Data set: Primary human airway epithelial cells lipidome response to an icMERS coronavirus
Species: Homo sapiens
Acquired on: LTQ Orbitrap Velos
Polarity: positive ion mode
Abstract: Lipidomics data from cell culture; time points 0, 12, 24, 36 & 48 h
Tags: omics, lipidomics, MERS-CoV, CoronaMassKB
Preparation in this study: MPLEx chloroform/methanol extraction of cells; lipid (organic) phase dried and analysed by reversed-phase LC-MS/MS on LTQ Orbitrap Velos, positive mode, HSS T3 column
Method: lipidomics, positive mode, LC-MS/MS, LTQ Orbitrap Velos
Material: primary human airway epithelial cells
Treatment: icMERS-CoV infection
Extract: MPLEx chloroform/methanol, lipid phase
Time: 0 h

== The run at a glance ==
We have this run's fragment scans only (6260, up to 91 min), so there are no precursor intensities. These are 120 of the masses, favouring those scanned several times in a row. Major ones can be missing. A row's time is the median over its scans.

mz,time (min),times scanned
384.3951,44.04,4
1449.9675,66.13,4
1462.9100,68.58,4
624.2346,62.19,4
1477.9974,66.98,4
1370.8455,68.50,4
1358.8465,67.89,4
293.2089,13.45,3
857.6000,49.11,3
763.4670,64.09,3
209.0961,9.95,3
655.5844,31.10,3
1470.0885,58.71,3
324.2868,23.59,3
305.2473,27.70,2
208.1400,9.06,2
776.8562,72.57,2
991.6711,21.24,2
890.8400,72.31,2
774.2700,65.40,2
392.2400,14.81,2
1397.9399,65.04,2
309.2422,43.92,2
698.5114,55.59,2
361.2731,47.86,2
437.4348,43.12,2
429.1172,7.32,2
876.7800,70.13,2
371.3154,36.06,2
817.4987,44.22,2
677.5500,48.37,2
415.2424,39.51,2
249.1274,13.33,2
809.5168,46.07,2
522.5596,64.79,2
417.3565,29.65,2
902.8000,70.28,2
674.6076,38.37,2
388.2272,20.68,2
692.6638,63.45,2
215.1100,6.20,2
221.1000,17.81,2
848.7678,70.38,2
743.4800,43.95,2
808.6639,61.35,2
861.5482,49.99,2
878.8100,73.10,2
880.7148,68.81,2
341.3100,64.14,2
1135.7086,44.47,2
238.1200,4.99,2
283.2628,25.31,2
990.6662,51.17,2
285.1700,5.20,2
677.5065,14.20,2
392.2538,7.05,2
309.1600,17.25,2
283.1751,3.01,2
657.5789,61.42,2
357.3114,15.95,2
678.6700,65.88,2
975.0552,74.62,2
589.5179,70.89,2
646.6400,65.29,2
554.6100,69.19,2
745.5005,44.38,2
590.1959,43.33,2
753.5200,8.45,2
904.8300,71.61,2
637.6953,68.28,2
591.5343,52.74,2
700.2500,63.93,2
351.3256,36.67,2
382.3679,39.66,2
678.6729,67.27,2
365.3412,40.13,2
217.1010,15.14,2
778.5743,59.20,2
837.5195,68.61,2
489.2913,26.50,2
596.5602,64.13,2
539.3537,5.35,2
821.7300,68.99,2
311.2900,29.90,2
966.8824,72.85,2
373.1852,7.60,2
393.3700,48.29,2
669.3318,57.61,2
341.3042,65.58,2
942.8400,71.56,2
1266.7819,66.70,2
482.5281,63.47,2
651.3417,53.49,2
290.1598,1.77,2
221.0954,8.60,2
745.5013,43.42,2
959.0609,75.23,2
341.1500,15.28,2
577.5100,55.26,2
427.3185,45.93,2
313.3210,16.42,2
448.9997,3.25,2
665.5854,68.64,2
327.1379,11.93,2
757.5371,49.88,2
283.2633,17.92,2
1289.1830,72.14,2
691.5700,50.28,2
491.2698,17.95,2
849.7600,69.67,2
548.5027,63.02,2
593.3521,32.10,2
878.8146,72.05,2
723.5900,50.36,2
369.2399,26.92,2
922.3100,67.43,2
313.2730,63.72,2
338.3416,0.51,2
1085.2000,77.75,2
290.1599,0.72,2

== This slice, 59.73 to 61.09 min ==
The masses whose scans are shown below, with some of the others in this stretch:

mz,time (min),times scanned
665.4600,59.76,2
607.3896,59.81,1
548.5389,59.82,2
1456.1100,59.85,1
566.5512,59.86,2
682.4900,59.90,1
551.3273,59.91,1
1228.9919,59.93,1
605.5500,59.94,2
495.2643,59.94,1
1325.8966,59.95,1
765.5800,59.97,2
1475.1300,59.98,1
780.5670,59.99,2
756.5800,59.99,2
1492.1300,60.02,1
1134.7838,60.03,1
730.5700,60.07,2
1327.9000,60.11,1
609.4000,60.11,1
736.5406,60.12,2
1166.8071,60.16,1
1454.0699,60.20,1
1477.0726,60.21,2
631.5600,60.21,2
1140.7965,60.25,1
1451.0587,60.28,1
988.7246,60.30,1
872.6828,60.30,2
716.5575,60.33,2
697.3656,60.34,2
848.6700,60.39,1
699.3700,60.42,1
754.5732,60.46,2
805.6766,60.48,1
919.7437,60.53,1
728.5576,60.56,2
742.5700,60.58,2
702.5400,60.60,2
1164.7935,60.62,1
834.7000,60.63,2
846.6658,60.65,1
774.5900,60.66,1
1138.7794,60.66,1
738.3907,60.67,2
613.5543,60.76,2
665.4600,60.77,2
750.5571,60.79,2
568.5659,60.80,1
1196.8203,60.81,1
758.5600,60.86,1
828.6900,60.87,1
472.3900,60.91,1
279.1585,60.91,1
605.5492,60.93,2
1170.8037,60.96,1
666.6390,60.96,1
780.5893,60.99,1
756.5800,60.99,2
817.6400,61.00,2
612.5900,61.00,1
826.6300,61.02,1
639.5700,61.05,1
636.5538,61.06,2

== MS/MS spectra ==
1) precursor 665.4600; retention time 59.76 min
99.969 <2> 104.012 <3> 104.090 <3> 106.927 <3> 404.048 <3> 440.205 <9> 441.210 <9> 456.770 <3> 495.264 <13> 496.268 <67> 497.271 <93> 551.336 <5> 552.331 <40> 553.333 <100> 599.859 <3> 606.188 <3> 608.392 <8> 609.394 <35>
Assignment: Ion formula probably C42H64O4P+. The selected precursor is its M+2 isotope peak.

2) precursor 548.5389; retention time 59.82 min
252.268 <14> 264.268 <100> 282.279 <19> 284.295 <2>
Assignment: ceramide; Cer 18:1;O2/18:0; C36H71NO3; [M+H-H2O]+.
Peaks: 282.279 C18H36NO+; 264.268 C18H34N+; 252.268 C17H34N+

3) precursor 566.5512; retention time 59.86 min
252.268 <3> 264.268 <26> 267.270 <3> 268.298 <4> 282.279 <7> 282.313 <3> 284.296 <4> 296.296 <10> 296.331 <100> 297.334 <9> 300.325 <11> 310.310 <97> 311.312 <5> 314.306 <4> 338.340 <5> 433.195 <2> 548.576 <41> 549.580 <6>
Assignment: Lipid Cer 36:1;O2 (C36H71NO3, [M+H]+); chains and positions are not fixed. Estimated probability 0.92.
Peaks: 338.340 C22H44NO+; 310.310 C20H40NO+; 300.325 C19H42NO+; 296.331 C20H42N+; 296.296 C19H38NO+; 282.279 C18H36NO+; 268.298 C18H38N+; 264.268 C18H34N+

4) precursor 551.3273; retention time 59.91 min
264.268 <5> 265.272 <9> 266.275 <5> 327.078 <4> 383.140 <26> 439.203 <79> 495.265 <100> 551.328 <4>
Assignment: [M+H]+ of C34H47O4P; best candidate, uncertain: bis(2,4-ditert-butylphenyl) phenyl phosphate, CC(C)(C)c1ccc(OP(=O)(Oc2ccccc2)Oc2ccc(C(C)(C)C)cc2C(C)(C)C)c(C(C)(C)C)c1. Estimated probability 0.54. Class: Organic phosphoric acids and derivatives.
Peaks: 551.328 C34H48O4P+ precursor; 495.265 C30H40O4P+ (loss of C4H8); 439.203 C26H32O4P+; 383.140 C22H24O4P+; 327.078 C18H16O4P+
Candidates for C34H47O4P [M+H]+, with the chance of each: bis(2,4-ditert-butylphenyl) phenyl phosphate, CC(C)(C)c1ccc(OP(=O)(Oc2ccccc2)Oc2ccc(C(C)(C)C)cc2C(C)(C)C)c(C(C)(C)C)c1, p=0.54; none of these, p=0.46

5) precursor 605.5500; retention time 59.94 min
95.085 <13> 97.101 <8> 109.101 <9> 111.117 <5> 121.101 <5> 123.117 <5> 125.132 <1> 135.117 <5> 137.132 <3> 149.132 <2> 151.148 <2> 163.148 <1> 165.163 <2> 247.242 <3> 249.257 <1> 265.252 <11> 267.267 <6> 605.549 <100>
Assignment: Ion C39H73O4+, likely [M+H-H2O]+ of C39H74O5; structure open. Estimated probability 0.95. Class: Glycerolipids.
Peaks: 605.549 C39H73O4+ precursor; 267.267 C18H35O+; 265.252 C18H33O+; 249.257 C18H33+; 247.242 C18H31+; 165.163 C12H21+; 163.148 C12H19+; 151.148 C11H19+; 149.132 C11H17+; 137.132 C10H17+; 135.117 C10H15+; 125.132 C9H17+; 123.117 C9H15+; 121.101 C9H13+; 111.117 C8H15+; 109.101 C8H13+; 97.101 C7H13+; 95.085 C7H11+

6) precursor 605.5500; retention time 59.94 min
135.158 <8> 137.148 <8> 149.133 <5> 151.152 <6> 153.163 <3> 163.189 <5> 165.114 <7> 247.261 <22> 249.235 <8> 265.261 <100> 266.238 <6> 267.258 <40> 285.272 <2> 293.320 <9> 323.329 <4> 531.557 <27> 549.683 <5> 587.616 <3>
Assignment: Ion formula probably C39H73O4+. Some main peaks are unassigned, so the spectrum may be mixed.

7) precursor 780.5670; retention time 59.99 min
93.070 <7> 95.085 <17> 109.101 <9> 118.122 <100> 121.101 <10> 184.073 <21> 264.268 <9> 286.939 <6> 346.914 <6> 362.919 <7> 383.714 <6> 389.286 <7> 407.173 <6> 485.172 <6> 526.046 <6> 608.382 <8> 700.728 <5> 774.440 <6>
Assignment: By mass alone: 121.101 C9H13+, 118.122 C6H16NO+, 109.101 C8H13+, 95.085 C7H11+, 93.070 C7H9+.

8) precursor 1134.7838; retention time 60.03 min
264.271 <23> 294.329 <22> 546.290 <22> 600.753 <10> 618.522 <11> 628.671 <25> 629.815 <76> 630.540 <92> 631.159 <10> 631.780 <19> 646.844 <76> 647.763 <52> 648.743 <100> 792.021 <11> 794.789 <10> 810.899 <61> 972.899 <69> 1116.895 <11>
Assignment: Ion formula probably C60H112NO18+.

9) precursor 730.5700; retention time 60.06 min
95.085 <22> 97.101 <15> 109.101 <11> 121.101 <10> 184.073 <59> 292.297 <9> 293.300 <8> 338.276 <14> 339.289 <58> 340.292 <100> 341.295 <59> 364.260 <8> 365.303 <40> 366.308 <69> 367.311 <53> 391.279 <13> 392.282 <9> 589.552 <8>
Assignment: The ion is best explained as C41H81NO7P+.
Peaks: 589.552 C39H73O3+; 365.303 C23H41O3+; 364.260 C18H39NO4P+; 339.289 C21H39O3+; 184.073 C5H15NO4P+; 121.101 C9H13+; 109.101 C8H13+; 97.101 C7H13+; 95.085 C7H11+

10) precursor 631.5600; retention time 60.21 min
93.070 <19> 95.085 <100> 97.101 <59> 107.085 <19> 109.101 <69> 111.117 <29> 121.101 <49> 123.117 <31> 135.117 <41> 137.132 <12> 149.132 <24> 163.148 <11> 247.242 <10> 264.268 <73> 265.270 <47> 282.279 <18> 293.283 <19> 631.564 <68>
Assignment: Ion formula probably C41H75O4+.
Peaks: 631.564 C41H75O4+ precursor; 293.283 C20H37O+; 247.242 C18H31+; 163.148 C12H19+; 149.132 C11H17+; 137.132 C10H17+; 135.117 C10H15+; 123.117 C9H15+; 121.101 C9H13+; 111.117 C8H15+; 109.101 C8H13+; 107.085 C8H11+; 97.101 C7H13+; 95.085 C7H11+; 93.070 C7H9+

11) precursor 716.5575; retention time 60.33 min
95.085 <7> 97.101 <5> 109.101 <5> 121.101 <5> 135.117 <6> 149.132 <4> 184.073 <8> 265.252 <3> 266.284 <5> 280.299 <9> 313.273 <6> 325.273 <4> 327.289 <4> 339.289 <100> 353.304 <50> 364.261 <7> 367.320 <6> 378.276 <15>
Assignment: Ion C40H79NO7P+, likely [M+H]+ of C40H78NO7P; structure open. Estimated probability 1.00. Class: Glycerophospholipids.
Peaks: 367.320 C23H43O3+; 353.304 C22H41O3+; 339.289 C21H39O3+; 313.273 C19H37O3+; 280.299 C19H38N+; 266.284 C18H36N+; 184.073 C5H15NO4P+; 135.117 C10H15+; 121.101 C9H13+; 109.101 C8H13+; 97.101 C7H13+; 95.085 C7H11+

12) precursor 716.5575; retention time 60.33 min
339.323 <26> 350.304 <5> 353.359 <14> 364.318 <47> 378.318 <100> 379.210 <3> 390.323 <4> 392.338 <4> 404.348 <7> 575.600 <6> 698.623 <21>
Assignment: Ion C40H79NO7P+, likely [M+H]+ of C40H78NO7P; structure open. Estimated probability 0.93. Class: Glycerophospholipids. A better scan would help confirm this.
Peaks: 378.318 C27H40N+; 364.318 C23H42NO2+; 350.304 C22H40NO2+

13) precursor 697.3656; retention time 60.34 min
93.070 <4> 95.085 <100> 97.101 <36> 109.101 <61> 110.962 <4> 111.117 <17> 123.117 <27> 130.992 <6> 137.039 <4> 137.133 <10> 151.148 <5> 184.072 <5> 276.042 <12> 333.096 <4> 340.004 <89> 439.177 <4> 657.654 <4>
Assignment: Candidate ion formulas, none certain: C36H54N2NaO10+, score 0.14. By mass alone: 137.133 C10H17+, 123.117 C9H15+, 111.117 C8H15+, 109.101 C8H13+, 97.101 C7H13+, 95.085 C7H11+.

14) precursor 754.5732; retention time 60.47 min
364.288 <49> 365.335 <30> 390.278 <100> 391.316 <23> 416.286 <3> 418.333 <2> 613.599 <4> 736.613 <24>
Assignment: Ion formula probably C43H81NO7P+. Estimated probability 0.74.

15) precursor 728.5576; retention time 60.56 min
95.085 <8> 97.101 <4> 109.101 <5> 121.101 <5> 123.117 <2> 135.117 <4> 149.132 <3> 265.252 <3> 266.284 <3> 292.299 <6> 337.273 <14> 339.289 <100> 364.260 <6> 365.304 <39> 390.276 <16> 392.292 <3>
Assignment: Ion C41H79NO7P+, likely [M+H]+ of C41H78NO7P; structure open. Estimated probability 1.00.
Peaks: 390.276 C20H41NO4P+; 365.304 C23H41O3+; 364.260 C18H39NO4P+; 339.289 C21H39O3+; 337.273 C21H37O3+; 292.299 C20H38N+; 135.117 C10H15+; 121.101 C9H13+; 109.101 C8H13+; 97.101 C7H13+; 95.085 C7H11+

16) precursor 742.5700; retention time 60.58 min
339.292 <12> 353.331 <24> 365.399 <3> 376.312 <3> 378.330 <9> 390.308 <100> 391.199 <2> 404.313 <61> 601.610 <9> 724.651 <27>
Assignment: Ion formula C42H81NO7P+; adduct and structure open. A better scan would help confirm this.

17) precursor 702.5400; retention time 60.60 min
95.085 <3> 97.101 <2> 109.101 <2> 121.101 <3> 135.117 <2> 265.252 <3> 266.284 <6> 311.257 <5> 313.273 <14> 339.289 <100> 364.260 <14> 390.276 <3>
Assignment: Ion C39H77NO7P+, likely [M+H]+ of C39H76NO7P; structure open. Estimated probability 0.99. Class: Glycerophospholipids.
Peaks: 364.260 C18H39NO4P+; 339.289 C21H39O3+; 313.273 C19H37O3+; 311.257 C19H35O3+; 266.284 C18H36N+

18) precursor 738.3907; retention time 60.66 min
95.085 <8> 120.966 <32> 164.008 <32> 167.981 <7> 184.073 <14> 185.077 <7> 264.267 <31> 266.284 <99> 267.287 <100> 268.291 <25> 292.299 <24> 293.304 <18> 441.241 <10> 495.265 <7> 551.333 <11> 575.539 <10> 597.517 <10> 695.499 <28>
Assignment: By mass alone: 95.085 C7H11+.

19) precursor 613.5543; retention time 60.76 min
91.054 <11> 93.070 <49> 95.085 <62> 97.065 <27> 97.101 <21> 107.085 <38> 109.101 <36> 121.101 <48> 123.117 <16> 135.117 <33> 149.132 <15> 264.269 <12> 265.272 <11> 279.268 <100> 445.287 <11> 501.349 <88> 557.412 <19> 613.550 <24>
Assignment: By mass alone: 149.132 C11H17+, 135.117 C10H15+, 123.117 C9H15+, 121.101 C9H13+, 109.101 C8H13+, 107.085 C8H11+, 97.101 C7H13+, 95.085 C7H11+, 93.070 C7H9+, 91.054 C7H7+.

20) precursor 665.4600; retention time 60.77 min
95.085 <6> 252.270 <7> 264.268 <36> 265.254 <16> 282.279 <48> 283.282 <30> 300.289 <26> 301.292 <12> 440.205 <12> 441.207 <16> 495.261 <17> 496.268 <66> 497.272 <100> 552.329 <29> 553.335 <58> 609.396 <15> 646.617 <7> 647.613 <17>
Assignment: Ion formula probably C42H64O4P+. The selected precursor is its M+2 isotope peak.

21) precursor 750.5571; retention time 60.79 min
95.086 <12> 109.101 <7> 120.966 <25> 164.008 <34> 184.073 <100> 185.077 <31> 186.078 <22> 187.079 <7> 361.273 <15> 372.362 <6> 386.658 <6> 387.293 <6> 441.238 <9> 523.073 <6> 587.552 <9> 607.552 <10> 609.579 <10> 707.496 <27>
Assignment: By mass alone: 109.101 C8H13+, 95.086 C7H11+.

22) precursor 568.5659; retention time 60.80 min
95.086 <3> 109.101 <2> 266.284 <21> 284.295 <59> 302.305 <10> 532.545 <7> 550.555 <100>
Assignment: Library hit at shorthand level: Cer 36:0;O2 | C36H73NO3 | [M+H]+. Only the total of carbons and double bonds is known. Belongs to ceramide.
Peaks: 550.555 C36H72NO2+ (loss of H2O); 532.545 C36H70NO+ (loss of 2 H2O); 302.305 C18H40NO2+; 284.295 C18H38NO+; 266.284 C18H36N+; 109.101 C8H13+; 95.086 C7H11+

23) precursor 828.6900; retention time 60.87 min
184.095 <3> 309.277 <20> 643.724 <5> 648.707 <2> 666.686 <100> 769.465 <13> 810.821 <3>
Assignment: Ion formula C48H94NO9+; adduct and structure open. A better scan would help confirm this. Estimated probability 0.95.
Peaks: 309.277 C20H37O2+

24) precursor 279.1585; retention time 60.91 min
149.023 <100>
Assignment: Ion C16H23O4+, likely [M+H]+ of C16H22O4; structure open. Estimated probability 0.92.
Peaks: 149.023 C8H5O3+

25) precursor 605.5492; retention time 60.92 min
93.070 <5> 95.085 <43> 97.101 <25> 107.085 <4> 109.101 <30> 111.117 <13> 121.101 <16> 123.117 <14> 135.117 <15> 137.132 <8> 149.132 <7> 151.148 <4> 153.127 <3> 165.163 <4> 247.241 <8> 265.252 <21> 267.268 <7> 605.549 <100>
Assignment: Ion C39H73O4+, likely [M+H-H2O]+ of C39H74O5; structure open. Estimated probability 0.95. Class: Glycerolipids.
Peaks: 605.549 C39H73O4+ precursor; 267.268 C18H35O+; 265.252 C18H33O+; 247.241 C18H31+; 165.163 C12H21+; 153.127 C10H17O+; 151.148 C11H19+; 149.132 C11H17+; 137.132 C10H17+; 135.117 C10H15+; 123.117 C9H15+; 121.101 C9H13+; 111.117 C8H15+; 109.101 C8H13+; 107.085 C8H11+; 97.101 C7H13+; 95.085 C7H11+; 93.070 C7H9+

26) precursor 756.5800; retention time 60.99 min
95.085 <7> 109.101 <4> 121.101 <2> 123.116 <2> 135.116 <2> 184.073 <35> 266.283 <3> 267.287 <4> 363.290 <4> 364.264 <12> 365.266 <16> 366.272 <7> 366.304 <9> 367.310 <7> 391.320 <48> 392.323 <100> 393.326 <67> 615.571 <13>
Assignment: Ion formula probably C43H81NO7P+. The selected precursor is its M+2 isotope peak. Estimated probability 0.52.

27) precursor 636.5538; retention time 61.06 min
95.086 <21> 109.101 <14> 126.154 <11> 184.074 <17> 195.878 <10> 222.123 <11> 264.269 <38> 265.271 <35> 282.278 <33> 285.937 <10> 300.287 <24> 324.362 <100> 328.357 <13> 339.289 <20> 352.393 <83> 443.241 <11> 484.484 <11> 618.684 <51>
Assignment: Ion formula probably C39H74NO5+. Estimated probability 0.51.
Peaks: 352.393 C24H50N+; 339.289 C21H39O3+; 328.357 C21H46NO+; 324.362 C22H46N+; 282.278 C18H36NO+; 264.269 C18H34N+; 109.101 C8H13+; 95.086 C7H11+

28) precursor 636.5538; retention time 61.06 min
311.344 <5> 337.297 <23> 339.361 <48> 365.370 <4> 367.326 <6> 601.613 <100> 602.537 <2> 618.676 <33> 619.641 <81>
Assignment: Ion formula probably C39H74NO5+. A better scan would help confirm this. Some main peaks are unassigned, so the spectrum may be mixed.

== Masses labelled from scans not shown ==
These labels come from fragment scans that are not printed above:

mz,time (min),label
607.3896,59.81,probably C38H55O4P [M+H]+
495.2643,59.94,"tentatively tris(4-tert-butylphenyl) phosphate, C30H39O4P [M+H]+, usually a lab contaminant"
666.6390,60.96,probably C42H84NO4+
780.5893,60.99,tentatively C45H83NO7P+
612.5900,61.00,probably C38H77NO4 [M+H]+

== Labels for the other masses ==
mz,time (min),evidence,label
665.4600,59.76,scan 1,perhaps an isotope peak of C42H64O4P+
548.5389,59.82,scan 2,"Cer 18:1;O2/18:0, C36H71NO3 [M+H-H2O]+"
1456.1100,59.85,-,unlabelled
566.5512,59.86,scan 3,"Cer 36:1;O2, C36H71NO3 [M+H]+"
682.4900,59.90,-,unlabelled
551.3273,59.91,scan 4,"tentatively bis(2,4-ditert-butylphenyl) phenyl phosphate, C34H47O4P [M+H]+, usually a lab contaminant"
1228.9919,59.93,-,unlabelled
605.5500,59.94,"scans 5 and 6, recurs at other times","probably C39H74O5 [M+H-H2O]+ (perhaps background, or a peak's tail)"
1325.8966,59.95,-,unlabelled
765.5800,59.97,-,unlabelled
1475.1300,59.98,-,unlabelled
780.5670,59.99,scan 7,unlabelled
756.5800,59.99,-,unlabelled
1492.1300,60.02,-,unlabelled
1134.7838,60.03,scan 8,tentatively C60H112NO18+
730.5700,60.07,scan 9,C41H81NO7P+
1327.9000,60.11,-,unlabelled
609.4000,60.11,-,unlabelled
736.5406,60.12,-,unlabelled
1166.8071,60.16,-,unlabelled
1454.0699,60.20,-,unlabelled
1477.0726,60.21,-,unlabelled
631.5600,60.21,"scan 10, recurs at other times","tentatively C41H75O4+ (perhaps background, or a peak's tail)"
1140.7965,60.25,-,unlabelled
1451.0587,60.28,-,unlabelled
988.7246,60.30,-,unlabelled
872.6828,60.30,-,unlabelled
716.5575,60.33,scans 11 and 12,probably C40H78NO7P [M+H]+
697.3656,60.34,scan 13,unlabelled
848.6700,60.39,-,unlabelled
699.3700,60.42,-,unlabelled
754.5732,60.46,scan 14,tentatively C43H81NO7P+
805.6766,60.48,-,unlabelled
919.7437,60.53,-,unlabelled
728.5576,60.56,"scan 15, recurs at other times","probably C41H78NO7P [M+H]+ (perhaps background, or a peak's tail)"
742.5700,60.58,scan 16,probably C42H81NO7P+
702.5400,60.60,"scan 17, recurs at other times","probably C39H76NO7P [M+H]+ (perhaps background, or a peak's tail)"
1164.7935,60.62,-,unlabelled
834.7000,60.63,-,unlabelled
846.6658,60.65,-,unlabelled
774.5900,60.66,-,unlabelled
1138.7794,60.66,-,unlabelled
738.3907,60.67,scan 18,unlabelled
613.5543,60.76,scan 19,unlabelled
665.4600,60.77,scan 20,perhaps an isotope peak of C42H64O4P+
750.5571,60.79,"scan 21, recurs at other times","unlabelled (perhaps background, or a peak's tail)"
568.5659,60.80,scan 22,"putatively Cer 36:0;O2, C36H73NO3 [M+H]+"
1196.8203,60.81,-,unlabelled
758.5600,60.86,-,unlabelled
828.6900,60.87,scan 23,probably C48H94NO9+
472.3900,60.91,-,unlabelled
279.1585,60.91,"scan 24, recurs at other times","probably C16H22O4 [M+H]+ (perhaps background, or a peak's tail)"
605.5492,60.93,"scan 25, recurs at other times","probably C39H74O5 [M+H-H2O]+ (perhaps background, or a peak's tail)"
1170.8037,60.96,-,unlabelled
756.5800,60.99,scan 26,perhaps an isotope peak of C43H81NO7P+
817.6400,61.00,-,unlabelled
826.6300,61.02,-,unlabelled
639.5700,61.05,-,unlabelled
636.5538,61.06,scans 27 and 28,tentatively C39H74NO5+